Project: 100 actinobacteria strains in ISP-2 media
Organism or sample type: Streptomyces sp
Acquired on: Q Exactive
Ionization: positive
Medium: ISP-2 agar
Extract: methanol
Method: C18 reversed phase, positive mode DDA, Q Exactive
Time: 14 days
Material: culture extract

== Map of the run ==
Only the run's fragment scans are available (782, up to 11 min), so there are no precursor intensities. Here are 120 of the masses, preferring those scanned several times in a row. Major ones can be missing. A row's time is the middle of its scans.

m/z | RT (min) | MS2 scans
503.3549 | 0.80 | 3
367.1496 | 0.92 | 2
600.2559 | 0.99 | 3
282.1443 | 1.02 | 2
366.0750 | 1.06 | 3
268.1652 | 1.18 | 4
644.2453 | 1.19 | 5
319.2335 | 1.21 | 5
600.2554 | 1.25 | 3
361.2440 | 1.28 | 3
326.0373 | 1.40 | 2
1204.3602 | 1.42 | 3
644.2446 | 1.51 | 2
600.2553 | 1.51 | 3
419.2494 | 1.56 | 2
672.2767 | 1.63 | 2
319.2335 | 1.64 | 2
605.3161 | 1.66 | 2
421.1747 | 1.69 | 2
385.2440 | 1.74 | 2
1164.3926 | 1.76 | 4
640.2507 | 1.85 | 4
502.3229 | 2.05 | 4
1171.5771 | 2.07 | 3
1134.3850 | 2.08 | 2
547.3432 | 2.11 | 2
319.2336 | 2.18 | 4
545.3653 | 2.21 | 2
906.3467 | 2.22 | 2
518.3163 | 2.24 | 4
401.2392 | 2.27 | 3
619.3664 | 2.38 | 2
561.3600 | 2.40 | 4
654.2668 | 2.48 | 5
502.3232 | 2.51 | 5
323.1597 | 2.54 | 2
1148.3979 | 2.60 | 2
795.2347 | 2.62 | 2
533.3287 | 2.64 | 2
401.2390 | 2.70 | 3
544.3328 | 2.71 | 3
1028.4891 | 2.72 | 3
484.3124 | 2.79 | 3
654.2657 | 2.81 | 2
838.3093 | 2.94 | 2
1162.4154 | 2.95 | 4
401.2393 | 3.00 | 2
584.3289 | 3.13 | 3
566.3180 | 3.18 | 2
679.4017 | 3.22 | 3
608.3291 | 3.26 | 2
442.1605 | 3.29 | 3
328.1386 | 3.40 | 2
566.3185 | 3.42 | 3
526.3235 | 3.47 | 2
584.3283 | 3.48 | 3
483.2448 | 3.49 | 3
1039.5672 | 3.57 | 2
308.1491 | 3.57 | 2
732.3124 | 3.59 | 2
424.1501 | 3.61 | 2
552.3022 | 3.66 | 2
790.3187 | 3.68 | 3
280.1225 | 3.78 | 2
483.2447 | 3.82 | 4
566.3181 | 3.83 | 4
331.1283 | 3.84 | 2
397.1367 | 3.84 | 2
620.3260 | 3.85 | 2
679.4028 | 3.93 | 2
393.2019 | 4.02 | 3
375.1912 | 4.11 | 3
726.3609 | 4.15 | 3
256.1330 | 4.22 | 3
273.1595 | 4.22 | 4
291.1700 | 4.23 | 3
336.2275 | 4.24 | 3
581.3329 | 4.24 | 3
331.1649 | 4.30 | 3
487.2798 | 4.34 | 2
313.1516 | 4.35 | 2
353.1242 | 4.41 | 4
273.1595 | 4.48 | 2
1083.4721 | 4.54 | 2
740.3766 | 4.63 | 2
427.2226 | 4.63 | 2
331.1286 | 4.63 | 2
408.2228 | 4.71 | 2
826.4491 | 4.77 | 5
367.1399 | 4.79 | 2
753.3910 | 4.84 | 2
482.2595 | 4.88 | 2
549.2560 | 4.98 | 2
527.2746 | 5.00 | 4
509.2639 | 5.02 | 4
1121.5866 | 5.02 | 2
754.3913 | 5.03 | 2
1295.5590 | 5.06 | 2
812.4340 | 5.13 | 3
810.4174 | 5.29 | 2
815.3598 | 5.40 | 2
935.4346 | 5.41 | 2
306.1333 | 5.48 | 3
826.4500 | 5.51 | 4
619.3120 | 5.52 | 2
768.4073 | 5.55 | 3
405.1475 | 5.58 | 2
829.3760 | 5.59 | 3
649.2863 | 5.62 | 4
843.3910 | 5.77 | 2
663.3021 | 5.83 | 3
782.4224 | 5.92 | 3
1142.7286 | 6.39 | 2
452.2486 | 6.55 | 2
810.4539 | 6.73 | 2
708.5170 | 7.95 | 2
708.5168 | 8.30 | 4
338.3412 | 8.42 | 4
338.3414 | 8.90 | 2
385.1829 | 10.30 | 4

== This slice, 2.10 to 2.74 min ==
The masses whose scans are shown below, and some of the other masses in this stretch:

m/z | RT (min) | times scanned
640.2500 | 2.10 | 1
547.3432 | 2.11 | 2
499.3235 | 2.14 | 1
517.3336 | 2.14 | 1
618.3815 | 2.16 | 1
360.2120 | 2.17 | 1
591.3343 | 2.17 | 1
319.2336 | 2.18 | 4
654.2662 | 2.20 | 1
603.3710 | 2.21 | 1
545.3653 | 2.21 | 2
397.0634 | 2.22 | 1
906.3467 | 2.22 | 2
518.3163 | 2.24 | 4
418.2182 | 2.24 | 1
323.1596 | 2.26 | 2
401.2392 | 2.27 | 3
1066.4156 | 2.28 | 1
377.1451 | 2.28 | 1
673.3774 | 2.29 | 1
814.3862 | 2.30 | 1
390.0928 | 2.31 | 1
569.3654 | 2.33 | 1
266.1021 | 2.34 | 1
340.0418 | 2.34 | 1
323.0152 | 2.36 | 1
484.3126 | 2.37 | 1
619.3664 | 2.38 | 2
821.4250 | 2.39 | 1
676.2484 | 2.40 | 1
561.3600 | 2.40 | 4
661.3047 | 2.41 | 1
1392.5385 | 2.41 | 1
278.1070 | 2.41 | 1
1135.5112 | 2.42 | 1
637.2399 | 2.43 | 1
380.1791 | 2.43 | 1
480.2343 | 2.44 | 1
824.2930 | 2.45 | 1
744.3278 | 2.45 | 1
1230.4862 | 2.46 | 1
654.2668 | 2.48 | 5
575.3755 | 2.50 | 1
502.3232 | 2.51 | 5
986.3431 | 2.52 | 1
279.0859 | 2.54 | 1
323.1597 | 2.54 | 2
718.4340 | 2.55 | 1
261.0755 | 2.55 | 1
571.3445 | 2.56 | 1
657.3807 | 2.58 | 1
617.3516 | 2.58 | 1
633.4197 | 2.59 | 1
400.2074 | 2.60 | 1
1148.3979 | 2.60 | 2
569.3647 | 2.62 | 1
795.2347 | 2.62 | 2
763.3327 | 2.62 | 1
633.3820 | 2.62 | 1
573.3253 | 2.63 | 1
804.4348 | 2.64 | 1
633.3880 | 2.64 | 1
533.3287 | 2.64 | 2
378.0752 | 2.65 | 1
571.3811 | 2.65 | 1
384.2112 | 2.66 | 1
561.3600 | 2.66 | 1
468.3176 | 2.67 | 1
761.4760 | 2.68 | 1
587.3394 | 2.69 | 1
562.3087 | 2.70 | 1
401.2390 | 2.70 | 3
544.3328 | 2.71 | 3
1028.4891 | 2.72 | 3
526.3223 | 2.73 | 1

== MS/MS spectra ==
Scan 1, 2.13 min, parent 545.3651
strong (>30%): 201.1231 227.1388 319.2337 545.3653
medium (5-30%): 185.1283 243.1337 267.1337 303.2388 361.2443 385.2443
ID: C25H49N6O7+; most likely C25H48N6O7 as [M+H]+. No structure assigned. Likely class: Fatty Acyls.
Candidates for C25H48N6O7 [M+H]+, with the chance of each: CC(=O)N(O)CCCCCNC(=O)CCC(=O)N(O)CCCCCNC(=O)CCC(=O)NCCCCCN 15% | CC(=O)NCCCCCNC(=O)CCC(=O)N(O)CCCCCNC(=O)CCC(=O)N(O)CCCCCN 8% | CC(=O)N(O)CCCCCNC(=O)CCC(=O)NCCCCCNC(=O)CCC(=O)N(O)CCCCCN 5% | something else 72%
Assigned peaks: 545.3653 C25H49N6O7+ precursor | 385.2443 C18H33N4O5+ (loss of C7H16N2O2) | 361.2443 C16H33N4O5+ (loss of C9H16N2O2) | 319.2337 C14H31N4O4+ | 303.2388 C14H31N4O3+ | 267.1337 C13H19N2O4+ | 243.1337 C11H19N2O4+ | 227.1388 C11H19N2O3+ | 185.1283 C9H17N2O2+

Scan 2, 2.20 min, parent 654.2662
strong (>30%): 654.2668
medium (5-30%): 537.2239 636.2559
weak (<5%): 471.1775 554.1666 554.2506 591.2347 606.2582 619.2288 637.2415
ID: Mass differences fit H2O to 636.2559, H2O + NH3 to 619.2288.

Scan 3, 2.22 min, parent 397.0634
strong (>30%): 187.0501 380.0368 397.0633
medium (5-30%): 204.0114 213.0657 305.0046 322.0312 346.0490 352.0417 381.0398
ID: Tentative formulas, best first: C15H17N4O5S2+, score 0.59; C23H13N2O3S+, score 0.34. Top candidate: [M+H]+ of C15H16N4O5S2. If C15H17N4O5S2+: fragment formulas: 380.0368 C15H14N3O5S2+, 352.0417 C14H14N3O4S2+, 346.0490 C15H12N3O5S+, 322.0312 C13H12N3O3S2+, 305.0046 C13H9N2O3S2+. Mass differences fit NH3 to 380.0368, C2H5NO2 to 322.0312.

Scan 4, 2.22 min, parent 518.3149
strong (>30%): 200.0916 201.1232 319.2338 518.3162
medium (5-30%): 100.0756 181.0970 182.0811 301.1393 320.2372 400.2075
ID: Low-mass fragments fit 100.0756 C5H10NO+.

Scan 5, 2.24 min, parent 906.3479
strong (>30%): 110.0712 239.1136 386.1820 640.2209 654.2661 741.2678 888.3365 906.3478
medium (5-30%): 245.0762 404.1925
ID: C38H52N9O17+; most likely C38H51N9O17 as [M+H]+. No structure assigned.
Assigned peaks: 906.3478 C38H52N9O17+ precursor | 888.3365 C38H50N9O16+ (loss of H2O) | 741.2678 C29H41N8O15+ (loss of C9H11NO2) | 654.2661 C33H40N3O11+ | 640.2209 C25H34N7O13+ | 404.1925 C19H26N5O5+ | 386.1820 C19H24N5O4+ | 245.0762 C9H13N2O6+ | 239.1136 C10H15N4O3+ | 110.0712 C5H8N3+

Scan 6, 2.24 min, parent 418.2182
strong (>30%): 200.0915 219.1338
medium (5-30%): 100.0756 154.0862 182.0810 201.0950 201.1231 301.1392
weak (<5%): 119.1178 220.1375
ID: C18H32N3O8+; most likely C18H31N3O8 as [M+H]+. No structure assigned.
Assigned peaks: 301.1392 C13H21N2O6+ (loss of C5H11NO2) | 219.1338 C9H19N2O4+ (loss of C9H13NO4) | 200.0915 C9H14NO4+ | 182.0810 C9H12NO3+ | 154.0862 C8H12NO2+ | 100.0756 C5H10NO+

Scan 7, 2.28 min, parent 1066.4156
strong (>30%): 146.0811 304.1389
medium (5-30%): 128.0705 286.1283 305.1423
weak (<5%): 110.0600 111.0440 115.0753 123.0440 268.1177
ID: Low-mass fragments fit 146.0811 C6H12NO3+, 128.0705 C6H10NO2+.

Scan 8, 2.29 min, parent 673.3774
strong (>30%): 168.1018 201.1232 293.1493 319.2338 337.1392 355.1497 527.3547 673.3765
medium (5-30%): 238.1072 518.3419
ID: Low-mass fragments fit 168.1018 C9H14NO2+.

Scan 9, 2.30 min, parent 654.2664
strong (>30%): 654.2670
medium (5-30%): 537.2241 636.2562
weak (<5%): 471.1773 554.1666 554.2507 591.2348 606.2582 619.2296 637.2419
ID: Mass differences fit H2O to 636.2562, H2O + NH3 to 619.2296.

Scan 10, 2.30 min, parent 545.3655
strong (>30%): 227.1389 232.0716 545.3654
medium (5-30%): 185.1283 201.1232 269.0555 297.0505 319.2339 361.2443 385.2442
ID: C25H49N6O7+; most likely C25H48N6O7 as [M+H]+. No structure assigned. Likely class: Fatty Acyls.
Assigned peaks: 545.3654 C25H49N6O7+ precursor | 385.2442 C18H33N4O5+ (loss of C7H16N2O2) | 361.2443 C16H33N4O5+ (loss of C9H16N2O2) | 319.2339 C14H31N4O4+ | 269.0555 C14H9N2O4+ | 232.0716 C11H10N3O3+ | 227.1389 C11H19N2O3+ | 185.1283 C9H17N2O2+

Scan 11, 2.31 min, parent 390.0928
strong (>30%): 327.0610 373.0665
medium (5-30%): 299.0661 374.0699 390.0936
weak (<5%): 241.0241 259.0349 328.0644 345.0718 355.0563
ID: Tentative formulas, best first: C17H16N3O8+, score 0.85; C15H18F2N3O5S+, score 0.11. If C17H16N3O8+: peaks explained: 373.0665 C17H13N2O8+, 355.0563 C17H11N2O7+, 345.0718 C16H13N2O7+, 327.0610 C16H11N2O6+, 299.0661 C15H11N2O5+. Mass differences fit NH3 to 373.0665.

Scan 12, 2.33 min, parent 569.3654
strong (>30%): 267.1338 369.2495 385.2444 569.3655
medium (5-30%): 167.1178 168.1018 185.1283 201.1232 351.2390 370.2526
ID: C27H49N6O7+; most likely C27H48N6O7 as [M+H]+. No structure assigned.
Assigned peaks: 569.3655 C27H49N6O7+ precursor | 385.2444 C18H33N4O5+ (loss of C9H16N2O2) | 369.2495 C18H33N4O4+ | 351.2390 C18H31N4O3+ | 267.1338 C13H19N2O4+ | 185.1283 C9H17N2O2+ | 168.1018 C9H14NO2+ | 167.1178 C9H15N2O+

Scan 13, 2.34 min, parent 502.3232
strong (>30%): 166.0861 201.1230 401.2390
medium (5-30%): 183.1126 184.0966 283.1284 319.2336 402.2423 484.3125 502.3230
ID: [M+H]+ of C23H43N5O7, probably NCCCCCN(O)C(=O)CCC(=O)NCCCCCN(O)C(=O)CCC(=O)NCCCCC=O. Likely class: Fatty Acyls.
Candidates for C23H43N5O7 [M+H]+, with the chance of each: NCCCCCN(O)C(=O)CCC(=O)NCCCCCN(O)C(=O)CCC(=O)NCCCCC=O 71% | something else 29%
Assigned peaks: 502.3230 C23H44N5O7+ precursor | 484.3125 C23H42N5O6+ (loss of H2O) | 401.2390 C18H33N4O6+ (piece *C(=O)CCC(=O)N(O)CCCCCNC(=O)CCC(=O)N(O)CCCCCN) | 319.2336 C14H31N4O4+ (piece *N(O)CCCCCNC(=O)CCC(=O)N(O)CCCCCN) | 283.1284 C13H19N2O5+ | 184.0966 C9H14NO3+ (piece *C(=O)CCC(=O)NCCCCC=O) | 183.1126 C9H15N2O2+ | 166.0861 C9H12NO2+

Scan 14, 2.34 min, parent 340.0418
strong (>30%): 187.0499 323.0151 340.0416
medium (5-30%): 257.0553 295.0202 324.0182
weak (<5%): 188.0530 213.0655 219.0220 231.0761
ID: Level 4: C13H14N3O4S2+.
Assigned peaks: 340.0416 C13H14N3O4S2+ precursor | 323.0151 C13H11N2O4S2+ (loss of NH3) | 295.0202 C12H11N2O3S2+ (loss of CH3NO) | 257.0553 C13H9N2O4+ | 213.0655 C12H9N2O2+ (loss of CH5NO2S2) | 187.0499 C10H7N2O2+ (loss of C3H7NO2S2)

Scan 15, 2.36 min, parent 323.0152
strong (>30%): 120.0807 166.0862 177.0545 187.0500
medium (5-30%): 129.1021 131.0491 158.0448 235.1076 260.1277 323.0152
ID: Low-mass fragments fit 120.0807 C8H10N+. Possible markers: 120.0807 (phenylalanine immonium).

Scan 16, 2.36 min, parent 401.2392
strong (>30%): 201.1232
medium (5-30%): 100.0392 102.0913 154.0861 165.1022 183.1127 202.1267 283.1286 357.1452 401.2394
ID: Tentative: Bisucaberin (C18H32N4O6, [M+H]+), O=C1CCC(=O)N(O)CCCCCNC(=O)CCC(=O)N(O)CCCCCN1, or a close isomer. Compound class: Phenylpropanoids and polyketides > Macrolactams.
Assigned peaks: 401.2394 C18H33N4O6+ precursor | 283.1286 C13H19N2O5+ (loss of C5H14N2O) | 183.1127 C9H15N2O2+ | 165.1022 C9H13N2O+ | 154.0861 C8H12NO2+ | 100.0392 C4H6NO2+

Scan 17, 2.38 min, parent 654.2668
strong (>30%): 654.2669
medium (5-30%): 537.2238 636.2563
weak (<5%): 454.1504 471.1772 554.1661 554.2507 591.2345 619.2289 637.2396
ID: Mass differences fit NH3 to 637.2396, H2O to 636.2563, H2O + NH3 to 619.2289.

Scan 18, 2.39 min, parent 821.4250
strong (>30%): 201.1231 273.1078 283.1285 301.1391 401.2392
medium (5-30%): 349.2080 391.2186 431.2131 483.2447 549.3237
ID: No annotation.

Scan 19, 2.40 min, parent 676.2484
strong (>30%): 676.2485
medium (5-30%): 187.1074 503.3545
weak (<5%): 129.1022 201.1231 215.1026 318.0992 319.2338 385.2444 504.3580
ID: Low-mass fragments fit 129.1022 C6H13N2O+.

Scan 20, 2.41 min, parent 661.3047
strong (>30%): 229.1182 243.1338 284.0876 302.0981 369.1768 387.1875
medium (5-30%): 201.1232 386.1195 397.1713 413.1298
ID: No annotation.

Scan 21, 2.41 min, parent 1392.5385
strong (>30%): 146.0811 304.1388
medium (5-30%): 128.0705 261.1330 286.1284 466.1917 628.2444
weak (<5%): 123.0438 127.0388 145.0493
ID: Low-mass fragments fit 146.0811 C6H12NO3+, 128.0705 C6H10NO2+.

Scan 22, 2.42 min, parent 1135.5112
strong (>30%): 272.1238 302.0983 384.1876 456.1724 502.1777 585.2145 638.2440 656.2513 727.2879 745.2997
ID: No annotation.

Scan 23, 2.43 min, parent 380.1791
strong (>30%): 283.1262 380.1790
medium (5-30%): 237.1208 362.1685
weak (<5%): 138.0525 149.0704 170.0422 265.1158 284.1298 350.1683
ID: C16H27N3NaO6+; most likely C16H27N3O6 as [M+Na]+. No structure assigned. Likely class: Carboxylic acids and derivatives.
Assigned peaks: 380.1790 C16H27N3NaO6+ precursor | 362.1685 C16H25N3NaO5+ (loss of H2O) | 350.1683 C15H25N3NaO5+ (loss of CH2O) | 283.1262 C11H20N2NaO5+ (loss of C5H7NO) | 265.1158 C11H18N2NaO4+ (loss of C5H9NO2) | 237.1208 C10H18N2NaO3+ (loss of C6H9NO3) | 170.0422 C5H9NNaO4+ | 149.0704 C8H9N2O+ | 138.0525 C5H9NNaO2+

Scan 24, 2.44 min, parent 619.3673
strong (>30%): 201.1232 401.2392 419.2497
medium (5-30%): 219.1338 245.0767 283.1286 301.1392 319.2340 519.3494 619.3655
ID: C27H51N6O10+; most likely C27H50N6O10 as [M+H]+. No structure assigned. Likely class: Fatty Acyls.
Assigned peaks: 619.3655 C27H51N6O10+ precursor | 519.3494 C23H47N6O7+ (loss of C4H4O3) | 419.2497 C18H35N4O7+ | 401.2392 C18H33N4O6+ | 319.2340 C14H31N4O4+ | 301.1392 C13H21N2O6+ | 283.1286 C13H19N2O5+ | 245.0767 C9H13N2O6+ | 219.1338 C9H19N2O4+

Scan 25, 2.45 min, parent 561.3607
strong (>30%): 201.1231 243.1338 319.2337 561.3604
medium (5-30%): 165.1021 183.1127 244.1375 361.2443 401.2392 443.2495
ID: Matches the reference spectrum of deferoxamine. Formula C25H48N6O8, ion [M+H]+, structure CC(=O)N(O)CCCCCNC(=O)CCC(=O)N(O)CCCCCNC(=O)CCC(=O)N(O)CCCCCN. (Carboxylic acids and derivatives).
Assigned peaks: 561.3604 C25H49N6O8+ precursor | 443.2495 C20H35N4O7+ (loss of C5H14N2O) | 401.2392 C18H33N4O6+ (loss of C7H16N2O2) | 361.2443 C16H33N4O5+ | 319.2337 C14H31N4O4+ (piece *N(O)CCCCCNC(=O)CCC(=O)N(O)CCCCCN) | 243.1338 C11H19N2O4+ (piece *C(=O)CCC(=O)NCCCCCN(O)C(C)=O) | 183.1127 C9H15N2O2+ | 165.1021 C9H13N2O+

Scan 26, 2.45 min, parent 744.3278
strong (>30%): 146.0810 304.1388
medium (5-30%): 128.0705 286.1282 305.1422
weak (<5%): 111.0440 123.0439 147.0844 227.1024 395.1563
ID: Low-mass fragments fit 146.0810 C6H12NO3+, 128.0705 C6H10NO2+.

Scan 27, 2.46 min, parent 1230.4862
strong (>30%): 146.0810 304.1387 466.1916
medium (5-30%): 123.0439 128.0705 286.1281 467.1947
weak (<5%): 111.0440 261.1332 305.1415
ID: Low-mass fragments fit 146.0810 C6H12NO3+, 128.0705 C6H10NO2+, 123.0439 C7H7O2+.

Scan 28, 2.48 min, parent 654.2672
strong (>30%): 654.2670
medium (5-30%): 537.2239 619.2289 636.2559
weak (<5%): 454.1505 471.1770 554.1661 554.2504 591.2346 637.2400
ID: Best formula C31H36FN7O8 as [M+H]+; not identified further.
Assigned peaks: 654.2670 C31H37FN7O8+ precursor | 637.2400 C31H34FN6O8+ (loss of NH3) | 636.2559 C31H35FN7O7+ (loss of H2O) | 619.2289 C31H32FN6O7+ (loss of H2O + NH3) | 591.2346 C30H32FN6O6+ (loss of CH5NO2) | 554.1661 C26H25FN5O8+ (loss of C5H12N2)

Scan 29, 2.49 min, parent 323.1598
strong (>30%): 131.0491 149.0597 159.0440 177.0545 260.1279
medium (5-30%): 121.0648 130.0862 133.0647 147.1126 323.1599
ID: C16H23N2O5+; most likely C16H22N2O5 as [M+H]+. No structure assigned.
Assigned peaks: 323.1599 C16H23N2O5+ precursor | 260.1279 C15H18NO3+ (loss of CH5NO2) | 177.0545 C10H9O3+ (loss of C6H14N2O2) | 159.0440 C10H7O2+ (loss of C6H16N2O3) | 149.0597 C9H9O2+ (loss of C7H14N2O3) | 147.1126 C6H15N2O2+ (loss of C10H8O3) | 133.0647 C9H9O+ (loss of C7H14N2O4) | 131.0491 C9H7O+ (loss of C7H16N2O4) | 130.0862 C6H12NO2+ (loss of C10H11NO3) | 121.0648 C8H9O+

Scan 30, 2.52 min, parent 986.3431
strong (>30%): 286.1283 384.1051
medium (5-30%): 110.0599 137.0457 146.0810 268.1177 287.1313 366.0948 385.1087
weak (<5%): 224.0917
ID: Low-mass fragments fit 146.0810 C6H12NO3+, 137.0457 C5H5N4O+, 110.0599 C6H8NO+.

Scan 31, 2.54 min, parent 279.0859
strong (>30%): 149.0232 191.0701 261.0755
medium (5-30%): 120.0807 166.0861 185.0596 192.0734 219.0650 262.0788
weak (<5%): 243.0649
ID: Ion formula C14H15O6+; adduct and structure open.
Assigned peaks: 261.0755 C14H13O5+ (loss of H2O) | 219.0650 C12H11O4+ (loss of C2H4O2) | 191.0701 C11H11O3+ (loss of C3H4O3) | 185.0596 C12H9O2+ (loss of C2H6O4) | 149.0232 C8H5O3+ (loss of C6H10O3)

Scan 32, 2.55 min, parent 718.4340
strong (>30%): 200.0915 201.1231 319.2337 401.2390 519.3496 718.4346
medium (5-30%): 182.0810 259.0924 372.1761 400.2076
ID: C32H60N7O11+; most likely C32H59N7O11 as [M+H]+. No structure assigned.
Assigned peaks: 718.4346 C32H60N7O11+ precursor | 519.3496 C23H47N6O7+ (loss of C9H13NO4) | 401.2390 C18H33N4O6+ | 400.2076 C18H30N3O7+ | 372.1761 C16H26N3O7+ | 319.2337 C14H31N4O4+ | 259.0924 C10H15N2O6+ | 200.0915 C9H14NO4+ | 182.0810 C9H12NO3+

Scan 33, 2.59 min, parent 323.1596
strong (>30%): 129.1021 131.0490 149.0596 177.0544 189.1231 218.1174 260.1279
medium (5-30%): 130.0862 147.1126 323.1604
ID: C16H23N2O5+; most likely C16H22N2O5 as [M+H]+. No structure assigned.
Assigned peaks: 323.1604 C16H23N2O5+ precursor | 260.1279 C15H18NO3+ (loss of CH5NO2) | 218.1174 C13H16NO2+ (loss of C3H7NO3) | 189.1231 C8H17N2O3+ (loss of C8H6O2) | 177.0544 C10H9O3+ (loss of C6H14N2O2) | 149.0596 C9H9O2+ (loss of C7H14N2O3) | 147.1126 C6H15N2O2+ (loss of C10H8O3) | 131.0490 C9H7O+ (loss of C7H16N2O4) | 130.0862 C6H12NO2+ (loss of C10H11NO3) | 129.1021 C6H13N2O+ (loss of C10H10O4)

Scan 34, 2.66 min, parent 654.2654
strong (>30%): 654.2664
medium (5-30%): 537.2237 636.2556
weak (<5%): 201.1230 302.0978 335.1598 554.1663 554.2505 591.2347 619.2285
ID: Tentative formulas, best first: C33H40N3O11+, score 0.87. Top candidate: [M+H]+ of C33H39N3O11. If C33H40N3O11+: assigned ions: 636.2556 C33H38N3O10+, 619.2285 C33H35N2O10+, 591.2347 C32H35N2O9+, 554.1663 C28H28NO11+, 537.2237 C29H33N2O8+, 335.1598 C17H23N2O5+, 302.0978 C11H16N3O7+. Mass differences fit H2O to 636.2556, H2O + NH3 to 619.2285.

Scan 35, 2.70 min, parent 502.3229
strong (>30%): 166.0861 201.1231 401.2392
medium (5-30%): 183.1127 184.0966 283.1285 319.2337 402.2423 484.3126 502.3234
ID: [M+H]+ of C23H43N5O7, probably NCCCCCN(O)C(=O)CCC(=O)NCCCCCN(O)C(=O)CCC(=O)NCCCCC=O. Likely class: Fatty Acyls.
Candidates for C23H43N5O7 [M+H]+, with the chance of each: NCCCCCN(O)C(=O)CCC(=O)NCCCCCN(O)C(=O)CCC(=O)NCCCCC=O 71% | something else 29%
Assigned peaks: 502.3234 C23H44N5O7+ precursor | 484.3126 C23H42N5O6+ (loss of H2O) | 401.2392 C18H33N4O6+ (piece *C(=O)CCC(=O)N(O)CCCCCNC(=O)CCC(=O)N(O)CCCCCN) | 319.2337 C14H31N4O4+ (piece *N(O)CCCCCNC(=O)CCC(=O)N(O)CCCCCN) | 283.1285 C13H19N2O5+ | 184.0966 C9H14NO3+ (piece *C(=O)CCC(=O)NCCCCC=O) | 183.1127 C9H15N2O2+ | 166.0861 C9H12NO2+

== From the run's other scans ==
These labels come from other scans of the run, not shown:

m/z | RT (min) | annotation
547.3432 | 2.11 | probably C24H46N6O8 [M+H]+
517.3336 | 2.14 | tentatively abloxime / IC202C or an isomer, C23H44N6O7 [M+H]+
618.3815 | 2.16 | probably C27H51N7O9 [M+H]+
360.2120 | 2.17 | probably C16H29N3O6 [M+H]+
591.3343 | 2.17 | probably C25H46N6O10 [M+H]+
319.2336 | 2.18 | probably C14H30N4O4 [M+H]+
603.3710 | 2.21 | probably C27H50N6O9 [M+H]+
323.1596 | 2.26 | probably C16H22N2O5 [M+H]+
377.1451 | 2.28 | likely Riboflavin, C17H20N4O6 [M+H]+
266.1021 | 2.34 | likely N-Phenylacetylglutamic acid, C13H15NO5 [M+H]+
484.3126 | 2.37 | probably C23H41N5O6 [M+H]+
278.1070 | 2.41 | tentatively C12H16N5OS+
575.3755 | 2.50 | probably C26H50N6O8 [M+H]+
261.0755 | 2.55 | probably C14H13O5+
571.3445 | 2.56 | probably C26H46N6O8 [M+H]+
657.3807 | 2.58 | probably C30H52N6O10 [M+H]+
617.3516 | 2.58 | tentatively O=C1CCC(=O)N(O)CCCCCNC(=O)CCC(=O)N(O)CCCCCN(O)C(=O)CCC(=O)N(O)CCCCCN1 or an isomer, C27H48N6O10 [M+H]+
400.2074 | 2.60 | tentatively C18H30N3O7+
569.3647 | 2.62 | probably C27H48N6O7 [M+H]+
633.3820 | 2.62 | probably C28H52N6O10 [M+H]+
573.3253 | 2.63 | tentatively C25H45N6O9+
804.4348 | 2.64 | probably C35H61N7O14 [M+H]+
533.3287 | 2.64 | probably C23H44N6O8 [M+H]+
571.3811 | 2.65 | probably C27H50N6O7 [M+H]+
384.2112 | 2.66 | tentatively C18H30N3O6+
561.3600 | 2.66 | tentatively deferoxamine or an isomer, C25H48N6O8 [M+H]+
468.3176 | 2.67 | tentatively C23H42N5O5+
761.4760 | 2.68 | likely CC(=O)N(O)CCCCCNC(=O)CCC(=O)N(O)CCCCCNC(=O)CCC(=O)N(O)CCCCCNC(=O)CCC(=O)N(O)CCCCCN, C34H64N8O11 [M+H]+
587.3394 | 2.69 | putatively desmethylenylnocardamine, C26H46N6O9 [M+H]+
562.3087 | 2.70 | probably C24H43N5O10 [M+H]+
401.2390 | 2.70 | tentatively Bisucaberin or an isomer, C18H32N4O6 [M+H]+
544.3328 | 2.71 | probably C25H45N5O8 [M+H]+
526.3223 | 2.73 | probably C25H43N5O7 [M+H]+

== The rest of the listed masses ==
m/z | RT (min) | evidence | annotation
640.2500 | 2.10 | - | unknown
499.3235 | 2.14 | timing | probably [M+H-H2O]+ of the molecule that gives 517.3336 (tentatively abloxime / IC202C or an isomer)
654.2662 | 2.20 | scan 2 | unknown
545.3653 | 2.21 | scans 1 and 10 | probably C25H48N6O7 [M+H]+
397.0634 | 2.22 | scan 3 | unknown
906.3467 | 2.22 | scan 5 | probably C38H51N9O17 [M+H]+
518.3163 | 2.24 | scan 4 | unknown
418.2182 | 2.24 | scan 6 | probably C18H31N3O8 [M+H]+
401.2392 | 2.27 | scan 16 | tentatively Bisucaberin or an isomer, C18H32N4O6 [M+H]+
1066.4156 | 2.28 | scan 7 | unknown
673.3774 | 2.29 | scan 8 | unknown
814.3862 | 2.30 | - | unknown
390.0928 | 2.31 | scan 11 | unknown
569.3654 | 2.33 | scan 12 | probably C27H48N6O7 [M+H]+
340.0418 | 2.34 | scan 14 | C13H14N3O4S2+
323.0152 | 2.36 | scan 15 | unknown
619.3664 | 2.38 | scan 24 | probably C27H50N6O10 [M+H]+
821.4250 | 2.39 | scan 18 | unknown
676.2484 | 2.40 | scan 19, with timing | probably [M+Na]+ of the molecule that gives 654.2668 (C31H36FN7O8)
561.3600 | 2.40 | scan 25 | putatively deferoxamine, C25H48N6O8 [M+H]+
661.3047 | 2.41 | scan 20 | unknown
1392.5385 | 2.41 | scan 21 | unknown
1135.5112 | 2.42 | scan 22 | unknown
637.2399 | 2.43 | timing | probably [M+H-NH3]+ of the molecule that gives 654.2668 (C31H36FN7O8)
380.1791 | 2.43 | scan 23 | probably C16H27N3O6 [M+Na]+
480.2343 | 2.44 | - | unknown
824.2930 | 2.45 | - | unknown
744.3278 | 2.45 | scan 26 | unknown
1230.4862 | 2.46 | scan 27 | unknown
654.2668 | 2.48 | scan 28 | probably C31H36FN7O8 [M+H]+
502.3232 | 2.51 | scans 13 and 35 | likely NCCCCCN(O)C(=O)CCC(=O)NCCCCCN(O)C(=O)CCC(=O)NCCCCC=O, C23H43N5O7 [M+H]+
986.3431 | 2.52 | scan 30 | unknown
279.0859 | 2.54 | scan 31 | C14H15O6+
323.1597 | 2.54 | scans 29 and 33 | probably C16H22N2O5 [M+H]+
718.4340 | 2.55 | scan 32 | probably C32H59N7O11 [M+H]+
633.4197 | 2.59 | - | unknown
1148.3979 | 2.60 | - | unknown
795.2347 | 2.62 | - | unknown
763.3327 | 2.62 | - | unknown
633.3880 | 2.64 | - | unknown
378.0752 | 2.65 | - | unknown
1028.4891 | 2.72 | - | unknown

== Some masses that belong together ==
- At 2.14 min, 2 masses probably come from one molecule, tentatively abloxime / IC202C or an isomer (C23H44N6O7): 517.3336 [M+H]+ and 499.3235 [M+H-H2O]+.
- At 2.48 min, 3 masses probably come from one molecule, C31H36FN7O8: 654.2668 [M+H]+, 676.2484 [M+Na]+ and 637.2399 [M+H-NH3]+.